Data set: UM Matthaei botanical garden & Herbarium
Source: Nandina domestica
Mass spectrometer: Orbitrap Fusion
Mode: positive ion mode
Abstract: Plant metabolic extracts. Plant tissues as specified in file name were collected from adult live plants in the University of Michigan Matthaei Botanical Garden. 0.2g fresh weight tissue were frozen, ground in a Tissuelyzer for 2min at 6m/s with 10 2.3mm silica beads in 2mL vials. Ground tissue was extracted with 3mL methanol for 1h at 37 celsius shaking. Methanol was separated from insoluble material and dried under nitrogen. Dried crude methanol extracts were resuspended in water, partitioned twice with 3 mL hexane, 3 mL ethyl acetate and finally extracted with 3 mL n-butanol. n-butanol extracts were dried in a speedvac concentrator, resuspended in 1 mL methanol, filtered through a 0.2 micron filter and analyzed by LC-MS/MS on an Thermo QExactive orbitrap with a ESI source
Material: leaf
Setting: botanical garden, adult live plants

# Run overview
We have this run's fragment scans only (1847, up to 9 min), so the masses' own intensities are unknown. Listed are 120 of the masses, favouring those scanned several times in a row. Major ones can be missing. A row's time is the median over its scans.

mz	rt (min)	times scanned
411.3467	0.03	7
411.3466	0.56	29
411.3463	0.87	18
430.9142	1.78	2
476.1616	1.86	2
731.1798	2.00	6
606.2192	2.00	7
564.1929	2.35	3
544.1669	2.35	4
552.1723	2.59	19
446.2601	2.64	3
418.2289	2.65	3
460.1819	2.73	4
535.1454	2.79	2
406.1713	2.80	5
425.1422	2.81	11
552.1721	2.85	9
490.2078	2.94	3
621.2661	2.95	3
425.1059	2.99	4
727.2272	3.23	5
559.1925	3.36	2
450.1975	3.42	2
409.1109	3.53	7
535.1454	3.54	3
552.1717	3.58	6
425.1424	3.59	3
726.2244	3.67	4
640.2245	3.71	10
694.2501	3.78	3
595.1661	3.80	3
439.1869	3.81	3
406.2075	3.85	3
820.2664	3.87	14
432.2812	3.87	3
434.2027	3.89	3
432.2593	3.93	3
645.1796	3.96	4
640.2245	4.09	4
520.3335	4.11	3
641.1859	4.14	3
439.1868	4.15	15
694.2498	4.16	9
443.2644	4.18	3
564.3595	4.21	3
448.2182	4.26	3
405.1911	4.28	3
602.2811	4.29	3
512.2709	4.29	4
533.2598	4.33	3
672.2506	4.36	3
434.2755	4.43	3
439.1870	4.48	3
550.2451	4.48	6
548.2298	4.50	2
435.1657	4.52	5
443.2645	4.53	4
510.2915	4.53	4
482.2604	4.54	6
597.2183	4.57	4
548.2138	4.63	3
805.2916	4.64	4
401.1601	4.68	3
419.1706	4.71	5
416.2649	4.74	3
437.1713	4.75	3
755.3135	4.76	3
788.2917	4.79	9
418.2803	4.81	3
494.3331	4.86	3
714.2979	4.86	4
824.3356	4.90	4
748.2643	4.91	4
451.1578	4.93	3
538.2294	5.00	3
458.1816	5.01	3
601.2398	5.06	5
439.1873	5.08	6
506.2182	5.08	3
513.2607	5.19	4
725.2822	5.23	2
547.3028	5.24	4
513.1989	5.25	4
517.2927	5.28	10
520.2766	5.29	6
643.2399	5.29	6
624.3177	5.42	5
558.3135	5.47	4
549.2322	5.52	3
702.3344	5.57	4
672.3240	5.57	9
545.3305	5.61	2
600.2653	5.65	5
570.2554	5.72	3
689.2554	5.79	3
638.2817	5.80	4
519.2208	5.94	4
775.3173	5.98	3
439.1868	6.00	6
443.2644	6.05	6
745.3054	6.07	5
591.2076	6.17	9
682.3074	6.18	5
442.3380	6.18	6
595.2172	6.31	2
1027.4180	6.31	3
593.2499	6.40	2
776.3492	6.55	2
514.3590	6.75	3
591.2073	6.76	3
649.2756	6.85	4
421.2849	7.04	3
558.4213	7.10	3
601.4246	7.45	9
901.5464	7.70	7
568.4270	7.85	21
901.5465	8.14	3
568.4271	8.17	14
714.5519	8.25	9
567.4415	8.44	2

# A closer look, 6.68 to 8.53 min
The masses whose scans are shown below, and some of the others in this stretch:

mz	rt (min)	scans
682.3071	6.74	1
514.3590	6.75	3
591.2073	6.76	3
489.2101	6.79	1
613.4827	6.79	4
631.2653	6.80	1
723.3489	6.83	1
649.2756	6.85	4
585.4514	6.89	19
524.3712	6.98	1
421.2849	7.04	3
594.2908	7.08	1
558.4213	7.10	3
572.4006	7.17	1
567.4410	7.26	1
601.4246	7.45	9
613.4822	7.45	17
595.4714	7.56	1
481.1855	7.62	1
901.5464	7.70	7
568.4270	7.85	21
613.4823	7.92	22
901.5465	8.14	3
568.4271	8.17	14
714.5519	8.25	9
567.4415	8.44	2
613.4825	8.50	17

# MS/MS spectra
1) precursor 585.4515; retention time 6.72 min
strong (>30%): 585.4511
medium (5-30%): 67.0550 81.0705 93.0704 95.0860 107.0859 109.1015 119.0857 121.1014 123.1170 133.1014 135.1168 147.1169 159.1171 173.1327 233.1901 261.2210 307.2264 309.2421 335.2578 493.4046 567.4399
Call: Composition C37H61O5+; not identified further.
Annotated peaks: 585.4511 C37H61O5+ (precursor); 567.4399 C37H59O4+ loss of H2O; 493.4046 C34H53O2+ loss of C3H8O3; 335.2578 C21H35O3+; 309.2421 C19H33O3+; 307.2264 C19H31O3+; 261.2210 C18H29O+; 233.1901 C16H25O+; 173.1327 C13H17+; 159.1171 C12H15+; 147.1169 C11H15+; 135.1168 C10H15+; 133.1014 C10H13+; 123.1170 C9H15+; 121.1014 C9H13+; 119.0857 C9H11+; 109.1015 C8H13+; 107.0859 C8H11+; 95.0860 C7H11+; 93.0704 C7H9+; 81.0705 C6H9+; 67.0550 C5H7+

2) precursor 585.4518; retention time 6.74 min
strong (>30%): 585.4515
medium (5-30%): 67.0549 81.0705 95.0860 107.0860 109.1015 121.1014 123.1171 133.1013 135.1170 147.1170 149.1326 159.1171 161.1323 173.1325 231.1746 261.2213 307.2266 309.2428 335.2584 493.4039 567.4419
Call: Composition C37H61O5+; not identified further.
Annotated peaks: 585.4515 C37H61O5+ (precursor); 567.4419 C37H59O4+ loss of H2O; 493.4039 C34H53O2+ loss of C3H8O3; 335.2584 C21H35O3+; 309.2428 C19H33O3+; 307.2266 C19H31O3+; 261.2213 C18H29O+; 231.1746 C16H23O+; 173.1325 C13H17+; 161.1323 C12H17+; 159.1171 C12H15+; 149.1326 C11H17+; 147.1170 C11H15+; 135.1170 C10H15+; 133.1013 C10H13+; 123.1171 C9H15+; 121.1014 C9H13+; 109.1015 C8H13+; 107.0860 C8H11+; 95.0860 C7H11+; 81.0705 C6H9+; 67.0549 C5H7+

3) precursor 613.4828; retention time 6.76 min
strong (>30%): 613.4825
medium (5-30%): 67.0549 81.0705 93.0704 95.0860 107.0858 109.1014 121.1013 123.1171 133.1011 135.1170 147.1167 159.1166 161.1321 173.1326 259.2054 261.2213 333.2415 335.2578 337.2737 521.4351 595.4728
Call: Composition C39H65O5+; not identified further. Class: Glycerolipids.
Annotated peaks: 613.4825 C39H65O5+ (precursor); 595.4728 C39H63O4+ loss of H2O; 521.4351 C36H57O2+ loss of C3H8O3; 337.2737 C21H37O3+; 335.2578 C21H35O3+; 333.2415 C21H33O3+; 261.2213 C18H29O+; 259.2054 C18H27O+; 173.1326 C13H17+; 161.1321 C12H17+; 159.1166 C12H15+; 147.1167 C11H15+; 135.1170 C10H15+; 133.1011 C10H13+; 123.1171 C9H15+; 121.1013 C9H13+; 109.1014 C8H13+; 107.0858 C8H11+; 95.0860 C7H11+; 93.0704 C7H9+; 81.0705 C6H9+; 67.0549 C5H7+

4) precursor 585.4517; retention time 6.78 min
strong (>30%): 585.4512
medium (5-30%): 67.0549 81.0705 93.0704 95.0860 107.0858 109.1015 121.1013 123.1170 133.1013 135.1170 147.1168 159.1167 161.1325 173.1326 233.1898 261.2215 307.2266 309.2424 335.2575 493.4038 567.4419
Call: Composition C37H61O5+; not identified further.
Annotated peaks: 585.4512 C37H61O5+ (precursor); 567.4419 C37H59O4+ loss of H2O; 493.4038 C34H53O2+ loss of C3H8O3; 335.2575 C21H35O3+; 309.2424 C19H33O3+; 307.2266 C19H31O3+; 261.2215 C18H29O+; 233.1898 C16H25O+; 173.1326 C13H17+; 161.1325 C12H17+; 159.1167 C12H15+; 147.1168 C11H15+; 135.1170 C10H15+; 133.1013 C10H13+; 123.1170 C9H15+; 121.1013 C9H13+; 109.1015 C8H13+; 107.0858 C8H11+; 95.0860 C7H11+; 93.0704 C7H9+; 81.0705 C6H9+; 67.0549 C5H7+

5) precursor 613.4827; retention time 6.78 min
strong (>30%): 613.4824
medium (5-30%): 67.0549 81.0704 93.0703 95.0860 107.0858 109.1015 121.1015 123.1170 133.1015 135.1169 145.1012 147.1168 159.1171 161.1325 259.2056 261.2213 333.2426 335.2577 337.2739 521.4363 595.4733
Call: Composition C39H65O5+; not identified further.
Annotated peaks: 613.4824 C39H65O5+ (precursor); 595.4733 C39H63O4+ loss of H2O; 521.4363 C36H57O2+ loss of C3H8O3; 337.2739 C21H37O3+; 335.2577 C21H35O3+; 333.2426 C21H33O3+; 261.2213 C18H29O+; 259.2056 C18H27O+; 161.1325 C12H17+; 159.1171 C12H15+; 147.1168 C11H15+; 145.1012 C11H13+; 135.1169 C10H15+; 133.1015 C10H13+; 123.1170 C9H15+; 121.1015 C9H13+; 109.1015 C8H13+; 107.0858 C8H11+; 95.0860 C7H11+; 93.0703 C7H9+; 81.0704 C6H9+; 67.0549 C5H7+

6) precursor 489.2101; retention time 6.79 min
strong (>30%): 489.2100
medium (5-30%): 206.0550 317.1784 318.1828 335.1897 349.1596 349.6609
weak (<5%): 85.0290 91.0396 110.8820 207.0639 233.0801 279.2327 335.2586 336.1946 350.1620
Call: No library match. No formula scored well. Small ions: 91.0396 C3H7O3+, 85.0290 C4H5O2+.

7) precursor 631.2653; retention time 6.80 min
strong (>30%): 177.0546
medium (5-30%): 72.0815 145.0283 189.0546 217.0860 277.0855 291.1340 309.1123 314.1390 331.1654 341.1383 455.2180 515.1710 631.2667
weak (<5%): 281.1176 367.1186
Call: Best ion formula, uncertain: C35H39N2O9+.
Annotated peaks: 631.2667 C35H39N2O9+ (precursor); 515.1710 C30H27O8+; 455.2180 C25H31N2O6+; 367.1186 C21H19O6+; 341.1383 C20H21O5+; 331.1654 C18H23N2O4+; 314.1390 C18H20NO4+; 309.1123 C19H17O4+; 291.1340 C15H19N2O4+; 277.0855 C18H13O3+; 217.0860 C13H13O3+; 189.0546 C11H9O3+; 177.0546 C10H9O3+; 145.0283 C9H5O2+; 72.0815 C4H10N+

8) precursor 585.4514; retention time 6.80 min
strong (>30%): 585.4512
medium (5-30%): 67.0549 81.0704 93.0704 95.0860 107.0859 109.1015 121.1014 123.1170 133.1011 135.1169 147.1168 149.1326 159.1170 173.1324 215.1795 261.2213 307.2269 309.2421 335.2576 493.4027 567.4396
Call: Composition C37H61O5+; not identified further.
Annotated peaks: 585.4512 C37H61O5+ (precursor); 567.4396 C37H59O4+ loss of H2O; 493.4027 C34H53O2+ loss of C3H8O3; 335.2576 C21H35O3+; 309.2421 C19H33O3+; 307.2269 C19H31O3+; 261.2213 C18H29O+; 215.1795 C16H23+; 173.1324 C13H17+; 159.1170 C12H15+; 149.1326 C11H17+; 147.1168 C11H15+; 135.1169 C10H15+; 133.1011 C10H13+; 123.1170 C9H15+; 121.1014 C9H13+; 109.1015 C8H13+; 107.0859 C8H11+; 95.0860 C7H11+; 93.0704 C7H9+; 81.0704 C6H9+; 67.0549 C5H7+

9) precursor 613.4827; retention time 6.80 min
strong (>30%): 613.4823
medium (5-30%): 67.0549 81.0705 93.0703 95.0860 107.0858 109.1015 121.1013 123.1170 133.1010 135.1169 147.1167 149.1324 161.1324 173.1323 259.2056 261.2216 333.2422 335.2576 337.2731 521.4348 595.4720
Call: Composition C39H65O5+; not identified further.
Annotated peaks: 613.4823 C39H65O5+ (precursor); 595.4720 C39H63O4+ loss of H2O; 521.4348 C36H57O2+ loss of C3H8O3; 337.2731 C21H37O3+; 335.2576 C21H35O3+; 333.2422 C21H33O3+; 261.2216 C18H29O+; 259.2056 C18H27O+; 173.1323 C13H17+; 161.1324 C12H17+; 149.1324 C11H17+; 147.1167 C11H15+; 135.1169 C10H15+; 133.1010 C10H13+; 123.1170 C9H15+; 121.1013 C9H13+; 109.1015 C8H13+; 107.0858 C8H11+; 95.0860 C7H11+; 93.0703 C7H9+; 81.0705 C6H9+; 67.0549 C5H7+

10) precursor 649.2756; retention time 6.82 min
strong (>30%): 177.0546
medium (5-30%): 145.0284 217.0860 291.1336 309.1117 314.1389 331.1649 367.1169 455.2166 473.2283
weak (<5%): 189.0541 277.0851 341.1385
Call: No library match. Ranked ion formulas (unconfirmed): C35H41N2O10+, score 0.27.

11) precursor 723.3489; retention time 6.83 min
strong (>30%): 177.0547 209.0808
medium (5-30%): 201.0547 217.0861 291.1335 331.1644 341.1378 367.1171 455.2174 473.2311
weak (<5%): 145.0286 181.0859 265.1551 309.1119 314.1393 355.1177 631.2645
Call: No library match. Ranked ion formulas (unconfirmed): C39H51N2O11+, score 0.09.

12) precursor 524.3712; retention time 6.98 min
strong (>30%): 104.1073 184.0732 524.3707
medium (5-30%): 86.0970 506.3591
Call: Fragments are those of a lysophosphatidylcholine. Mass fits LPC 18:0, C26H54NO7P, as [M+H]+.
Annotated peaks: 524.3707 C26H55NO7P+ (precursor); 506.3591 C26H53NO6P+ loss of H2O; 184.0732 C5H15NO4P+; 104.1073 C5H14NO+; 86.0970 C5H12N+

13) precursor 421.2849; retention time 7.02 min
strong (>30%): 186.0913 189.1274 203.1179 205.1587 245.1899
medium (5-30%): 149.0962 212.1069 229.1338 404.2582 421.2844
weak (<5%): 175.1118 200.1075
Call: Composition C27H37N2O2+; not identified further.
Annotated peaks: 421.2844 C27H37N2O2+ (precursor); 404.2582 C27H34NO2+ loss of NH3; 245.1899 C17H25O+; 229.1338 C14H17N2O+; 212.1069 C14H14NO+; 205.1587 C14H21O+; 203.1179 C12H15N2O+; 189.1274 C13H17O+; 186.0913 C12H12NO+; 149.0962 C10H13O+

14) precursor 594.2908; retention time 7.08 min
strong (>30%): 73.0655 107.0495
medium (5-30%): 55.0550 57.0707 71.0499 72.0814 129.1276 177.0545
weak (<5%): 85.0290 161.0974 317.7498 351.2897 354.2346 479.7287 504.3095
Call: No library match. Ranked ion formulas (unconfirmed): C30H44NO11+, score 0.53. If C30H44NO11+: peaks explained: 177.0545 C10H9O3+, 129.1276 C8H17O+, 107.0495 C7H7O+, 85.0290 C4H5O2+, 73.0655 C4H9O+, 71.0499 C4H7O+, 57.0707 C4H9+, 55.0550 C4H7+.

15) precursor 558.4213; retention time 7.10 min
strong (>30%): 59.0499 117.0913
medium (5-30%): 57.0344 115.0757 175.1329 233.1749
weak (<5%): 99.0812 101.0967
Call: Best structure, with high confidence: PPG (9), CC(O)COC(C)COC(C)COC(C)COC(C)COC(C)COC(C)COC(C)COC(C)CO (C27H56O10, [M+NH4]+). Class: Organooxygen compounds.
Annotated peaks: 233.1749 C12H25O4+; 175.1329 C9H19O3+; 117.0913 C6H13O2+; 115.0757 C6H11O2+; 99.0812 C6H11O+; 59.0499 C3H7O+; 57.0344 C3H5O+
Candidates for C27H56O10 [M+NH4]+, with the chance of each: PPG (9), CC(O)COC(C)COC(C)COC(C)COC(C)COC(C)COC(C)COC(C)COC(C)CO 97%; not listed 3%

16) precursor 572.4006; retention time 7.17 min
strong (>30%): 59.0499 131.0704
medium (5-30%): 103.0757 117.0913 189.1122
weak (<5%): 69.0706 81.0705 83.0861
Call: C27H58NO11+; most likely C27H54O11 as [M+NH4]+. No structure assigned.
Annotated peaks: 189.1122 C9H17O4+; 131.0704 C6H11O3+; 117.0913 C6H13O2+; 103.0757 C5H11O2+; 59.0499 C3H7O+
Candidates for C27H54O11 [M+NH4]+, with the chance of each: CC(O)COC(C)COC(C)COC(C)COC(C)COC(C)COC(C)COC(C)COC(C)C(=O)O (in silico) 10%; CC(O)COC(C)COC(C)COC(C)C(=O)OC(C)COC(C)COC(C)COC(C)COC(C)CO 8%; CC(O)COC(C)COC(C)COC(C)COC(C)COC(C)COC(C)COC(C)COCCC(=O)O 7%; not listed 75%

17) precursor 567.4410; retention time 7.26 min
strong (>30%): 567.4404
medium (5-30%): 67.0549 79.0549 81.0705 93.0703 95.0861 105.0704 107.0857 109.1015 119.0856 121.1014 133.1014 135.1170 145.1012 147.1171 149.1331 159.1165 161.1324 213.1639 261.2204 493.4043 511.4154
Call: Composition C37H59O4+; not identified further.
Annotated peaks: 567.4404 C37H59O4+ (precursor); 511.4154 C34H55O3+ loss of C3H4O; 493.4043 C34H53O2+ loss of C3H6O2; 261.2204 C18H29O+; 213.1639 C16H21+; 161.1324 C12H17+; 159.1165 C12H15+; 149.1331 C11H17+; 147.1171 C11H15+; 145.1012 C11H13+; 135.1170 C10H15+; 133.1014 C10H13+; 121.1014 C9H13+; 119.0856 C9H11+; 109.1015 C8H13+; 107.0857 C8H11+; 105.0704 C8H9+; 95.0861 C7H11+; 93.0703 C7H9+; 81.0705 C6H9+; 79.0549 C6H7+; 67.0549 C5H7+

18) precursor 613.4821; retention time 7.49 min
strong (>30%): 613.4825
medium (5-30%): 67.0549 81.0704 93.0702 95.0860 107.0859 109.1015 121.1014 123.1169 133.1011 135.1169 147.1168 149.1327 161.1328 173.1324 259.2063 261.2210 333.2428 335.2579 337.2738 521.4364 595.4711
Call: Composition C39H65O5+; not identified further. Class: Glycerolipids.
Annotated peaks: 613.4825 C39H65O5+ (precursor); 595.4711 C39H63O4+ loss of H2O; 521.4364 C36H57O2+ loss of C3H8O3; 337.2738 C21H37O3+; 335.2579 C21H35O3+; 333.2428 C21H33O3+; 261.2210 C18H29O+; 259.2063 C18H27O+; 173.1324 C13H17+; 161.1328 C12H17+; 149.1327 C11H17+; 147.1168 C11H15+; 135.1169 C10H15+; 133.1011 C10H13+; 123.1169 C9H15+; 121.1014 C9H13+; 109.1015 C8H13+; 107.0859 C8H11+; 95.0860 C7H11+; 93.0702 C7H9+; 81.0704 C6H9+; 67.0549 C5H7+

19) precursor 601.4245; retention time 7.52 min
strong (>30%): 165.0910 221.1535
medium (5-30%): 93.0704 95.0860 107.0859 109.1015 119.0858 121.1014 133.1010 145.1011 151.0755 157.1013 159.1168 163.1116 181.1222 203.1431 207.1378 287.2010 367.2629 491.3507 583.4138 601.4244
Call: Composition C40H57O4+; not identified further. Class: Prenol lipids.
Annotated peaks: 601.4244 C40H57O4+ (precursor); 583.4138 C40H55O3+ loss of H2O; 491.3507 C33H47O3+; 367.2629 C25H35O2+; 287.2010 C19H27O2+; 221.1535 C14H21O2+; 207.1378 C13H19O2+; 203.1431 C14H19O+; 181.1222 C11H17O2+; 165.0910 C10H13O2+; 163.1116 C11H15O+; 159.1168 C12H15+; 157.1013 C12H13+; 151.0755 C9H11O2+; 145.1011 C11H13+; 133.1010 C10H13+; 121.1014 C9H13+; 119.0858 C9H11+; 109.1015 C8H13+; 107.0859 C8H11+; 95.0860 C7H11+; 93.0704 C7H9+

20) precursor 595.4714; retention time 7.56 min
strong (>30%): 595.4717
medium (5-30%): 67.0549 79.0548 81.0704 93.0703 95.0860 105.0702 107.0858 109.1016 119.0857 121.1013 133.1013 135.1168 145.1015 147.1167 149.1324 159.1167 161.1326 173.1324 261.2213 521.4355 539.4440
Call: Composition C39H63O4+; not identified further. Class: Glycerolipids.
Annotated peaks: 595.4717 C39H63O4+ (precursor); 539.4440 C36H59O3+ loss of C3H4O; 521.4355 C36H57O2+ loss of C3H6O2; 261.2213 C18H29O+; 173.1324 C13H17+; 161.1326 C12H17+; 159.1167 C12H15+; 149.1324 C11H17+; 147.1167 C11H15+; 145.1015 C11H13+; 135.1168 C10H15+; 133.1013 C10H13+; 121.1013 C9H13+; 119.0857 C9H11+; 109.1016 C8H13+; 107.0858 C8H11+; 105.0702 C8H9+; 95.0860 C7H11+; 93.0703 C7H9+; 81.0704 C6H9+; 79.0548 C6H7+; 67.0549 C5H7+

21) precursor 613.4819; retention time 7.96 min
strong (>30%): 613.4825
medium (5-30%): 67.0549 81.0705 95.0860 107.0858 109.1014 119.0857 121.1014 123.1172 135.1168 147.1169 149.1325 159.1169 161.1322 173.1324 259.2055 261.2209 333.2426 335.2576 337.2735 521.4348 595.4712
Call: C39H65O5+; most likely C39H64O5 as [M+H]+. No structure assigned. Class: Glycerolipids.
Annotated peaks: 613.4825 C39H65O5+ (precursor); 595.4712 C39H63O4+ loss of H2O; 521.4348 C36H57O2+ loss of C3H8O3; 337.2735 C21H37O3+; 335.2576 C21H35O3+; 333.2426 C21H33O3+; 261.2209 C18H29O+; 259.2055 C18H27O+; 173.1324 C13H17+; 161.1322 C12H17+; 159.1169 C12H15+; 149.1325 C11H17+; 147.1169 C11H15+; 135.1168 C10H15+; 123.1172 C9H15+; 121.1014 C9H13+; 119.0857 C9H11+; 109.1014 C8H13+; 107.0858 C8H11+; 95.0860 C7H11+; 81.0705 C6H9+; 67.0549 C5H7+

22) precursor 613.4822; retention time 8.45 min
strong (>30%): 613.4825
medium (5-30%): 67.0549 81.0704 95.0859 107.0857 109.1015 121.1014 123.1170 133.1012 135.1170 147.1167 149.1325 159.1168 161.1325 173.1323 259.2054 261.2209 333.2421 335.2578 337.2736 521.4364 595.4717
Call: Composition C39H65O5+; not identified further. Class: Glycerolipids.
Annotated peaks: 613.4825 C39H65O5+ (precursor); 595.4717 C39H63O4+ loss of H2O; 521.4364 C36H57O2+ loss of C3H8O3; 337.2736 C21H37O3+; 335.2578 C21H35O3+; 333.2421 C21H33O3+; 261.2209 C18H29O+; 259.2054 C18H27O+; 173.1323 C13H17+; 161.1325 C12H17+; 159.1168 C12H15+; 149.1325 C11H17+; 147.1167 C11H15+; 135.1170 C10H15+; 133.1012 C10H13+; 123.1170 C9H15+; 121.1014 C9H13+; 109.1015 C8H13+; 107.0857 C8H11+; 95.0859 C7H11+; 81.0704 C6H9+; 67.0549 C5H7+

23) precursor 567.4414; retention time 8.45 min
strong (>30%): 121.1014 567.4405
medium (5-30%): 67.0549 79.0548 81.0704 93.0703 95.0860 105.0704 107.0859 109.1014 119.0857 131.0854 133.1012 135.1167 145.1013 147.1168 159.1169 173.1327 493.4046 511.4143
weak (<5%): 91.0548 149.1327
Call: Composition C37H59O4+; not identified further.
Annotated peaks: 567.4405 C37H59O4+ (precursor); 511.4143 C34H55O3+ loss of C3H4O; 493.4046 C34H53O2+ loss of C3H6O2; 173.1327 C13H17+; 159.1169 C12H15+; 149.1327 C11H17+; 147.1168 C11H15+; 145.1013 C11H13+; 135.1167 C10H15+; 133.1012 C10H13+; 131.0854 C10H11+; 121.1014 C9H13+; 119.0857 C9H11+; 109.1014 C8H13+; 107.0859 C8H11+; 105.0704 C8H9+; 95.0860 C7H11+; 93.0703 C7H9+; 91.0548 C7H7+; 81.0704 C6H9+; 79.0548 C6H7+; 67.0549 C5H7+

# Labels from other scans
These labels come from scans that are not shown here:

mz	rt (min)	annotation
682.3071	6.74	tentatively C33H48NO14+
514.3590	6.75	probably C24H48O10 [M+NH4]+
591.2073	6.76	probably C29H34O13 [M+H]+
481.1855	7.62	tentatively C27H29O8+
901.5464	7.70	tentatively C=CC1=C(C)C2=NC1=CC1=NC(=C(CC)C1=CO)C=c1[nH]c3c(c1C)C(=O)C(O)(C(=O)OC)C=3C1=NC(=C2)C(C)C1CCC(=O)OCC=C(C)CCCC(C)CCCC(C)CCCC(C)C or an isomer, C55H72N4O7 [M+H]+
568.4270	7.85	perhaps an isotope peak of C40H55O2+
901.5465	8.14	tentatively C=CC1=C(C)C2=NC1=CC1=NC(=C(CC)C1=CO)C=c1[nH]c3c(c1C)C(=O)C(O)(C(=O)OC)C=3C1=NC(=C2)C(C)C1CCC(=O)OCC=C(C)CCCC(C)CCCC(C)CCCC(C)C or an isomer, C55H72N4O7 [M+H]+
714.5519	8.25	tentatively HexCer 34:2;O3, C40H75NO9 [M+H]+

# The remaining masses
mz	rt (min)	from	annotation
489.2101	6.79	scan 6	unknown
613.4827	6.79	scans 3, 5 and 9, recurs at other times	C39H65O5+ (perhaps background, or a peak's tail)
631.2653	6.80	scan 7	tentatively C35H39N2O9+
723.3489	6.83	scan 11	unknown
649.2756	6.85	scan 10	unknown
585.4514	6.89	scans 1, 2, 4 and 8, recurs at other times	C37H61O5+ (perhaps background, or a peak's tail)
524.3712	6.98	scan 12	LPC 18:0, C26H54NO7P [M+H]+
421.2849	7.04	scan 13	C27H37N2O2+
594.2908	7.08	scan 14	unknown
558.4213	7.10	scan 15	PPG (9), C27H56O10 [M+NH4]+, usually a lab contaminant
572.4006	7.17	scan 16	probably C27H54O11 [M+NH4]+
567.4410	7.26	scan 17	C37H59O4+
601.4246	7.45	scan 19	C40H57O4+
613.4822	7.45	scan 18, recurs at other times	C39H65O5+ (perhaps background, or a peak's tail)
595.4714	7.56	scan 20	C39H63O4+
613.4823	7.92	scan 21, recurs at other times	probably C39H64O5 [M+H]+ (perhaps background, or a peak's tail)
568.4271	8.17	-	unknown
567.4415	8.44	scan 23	C37H59O4+
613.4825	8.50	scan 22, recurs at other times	C39H65O5+ (perhaps background, or a peak's tail)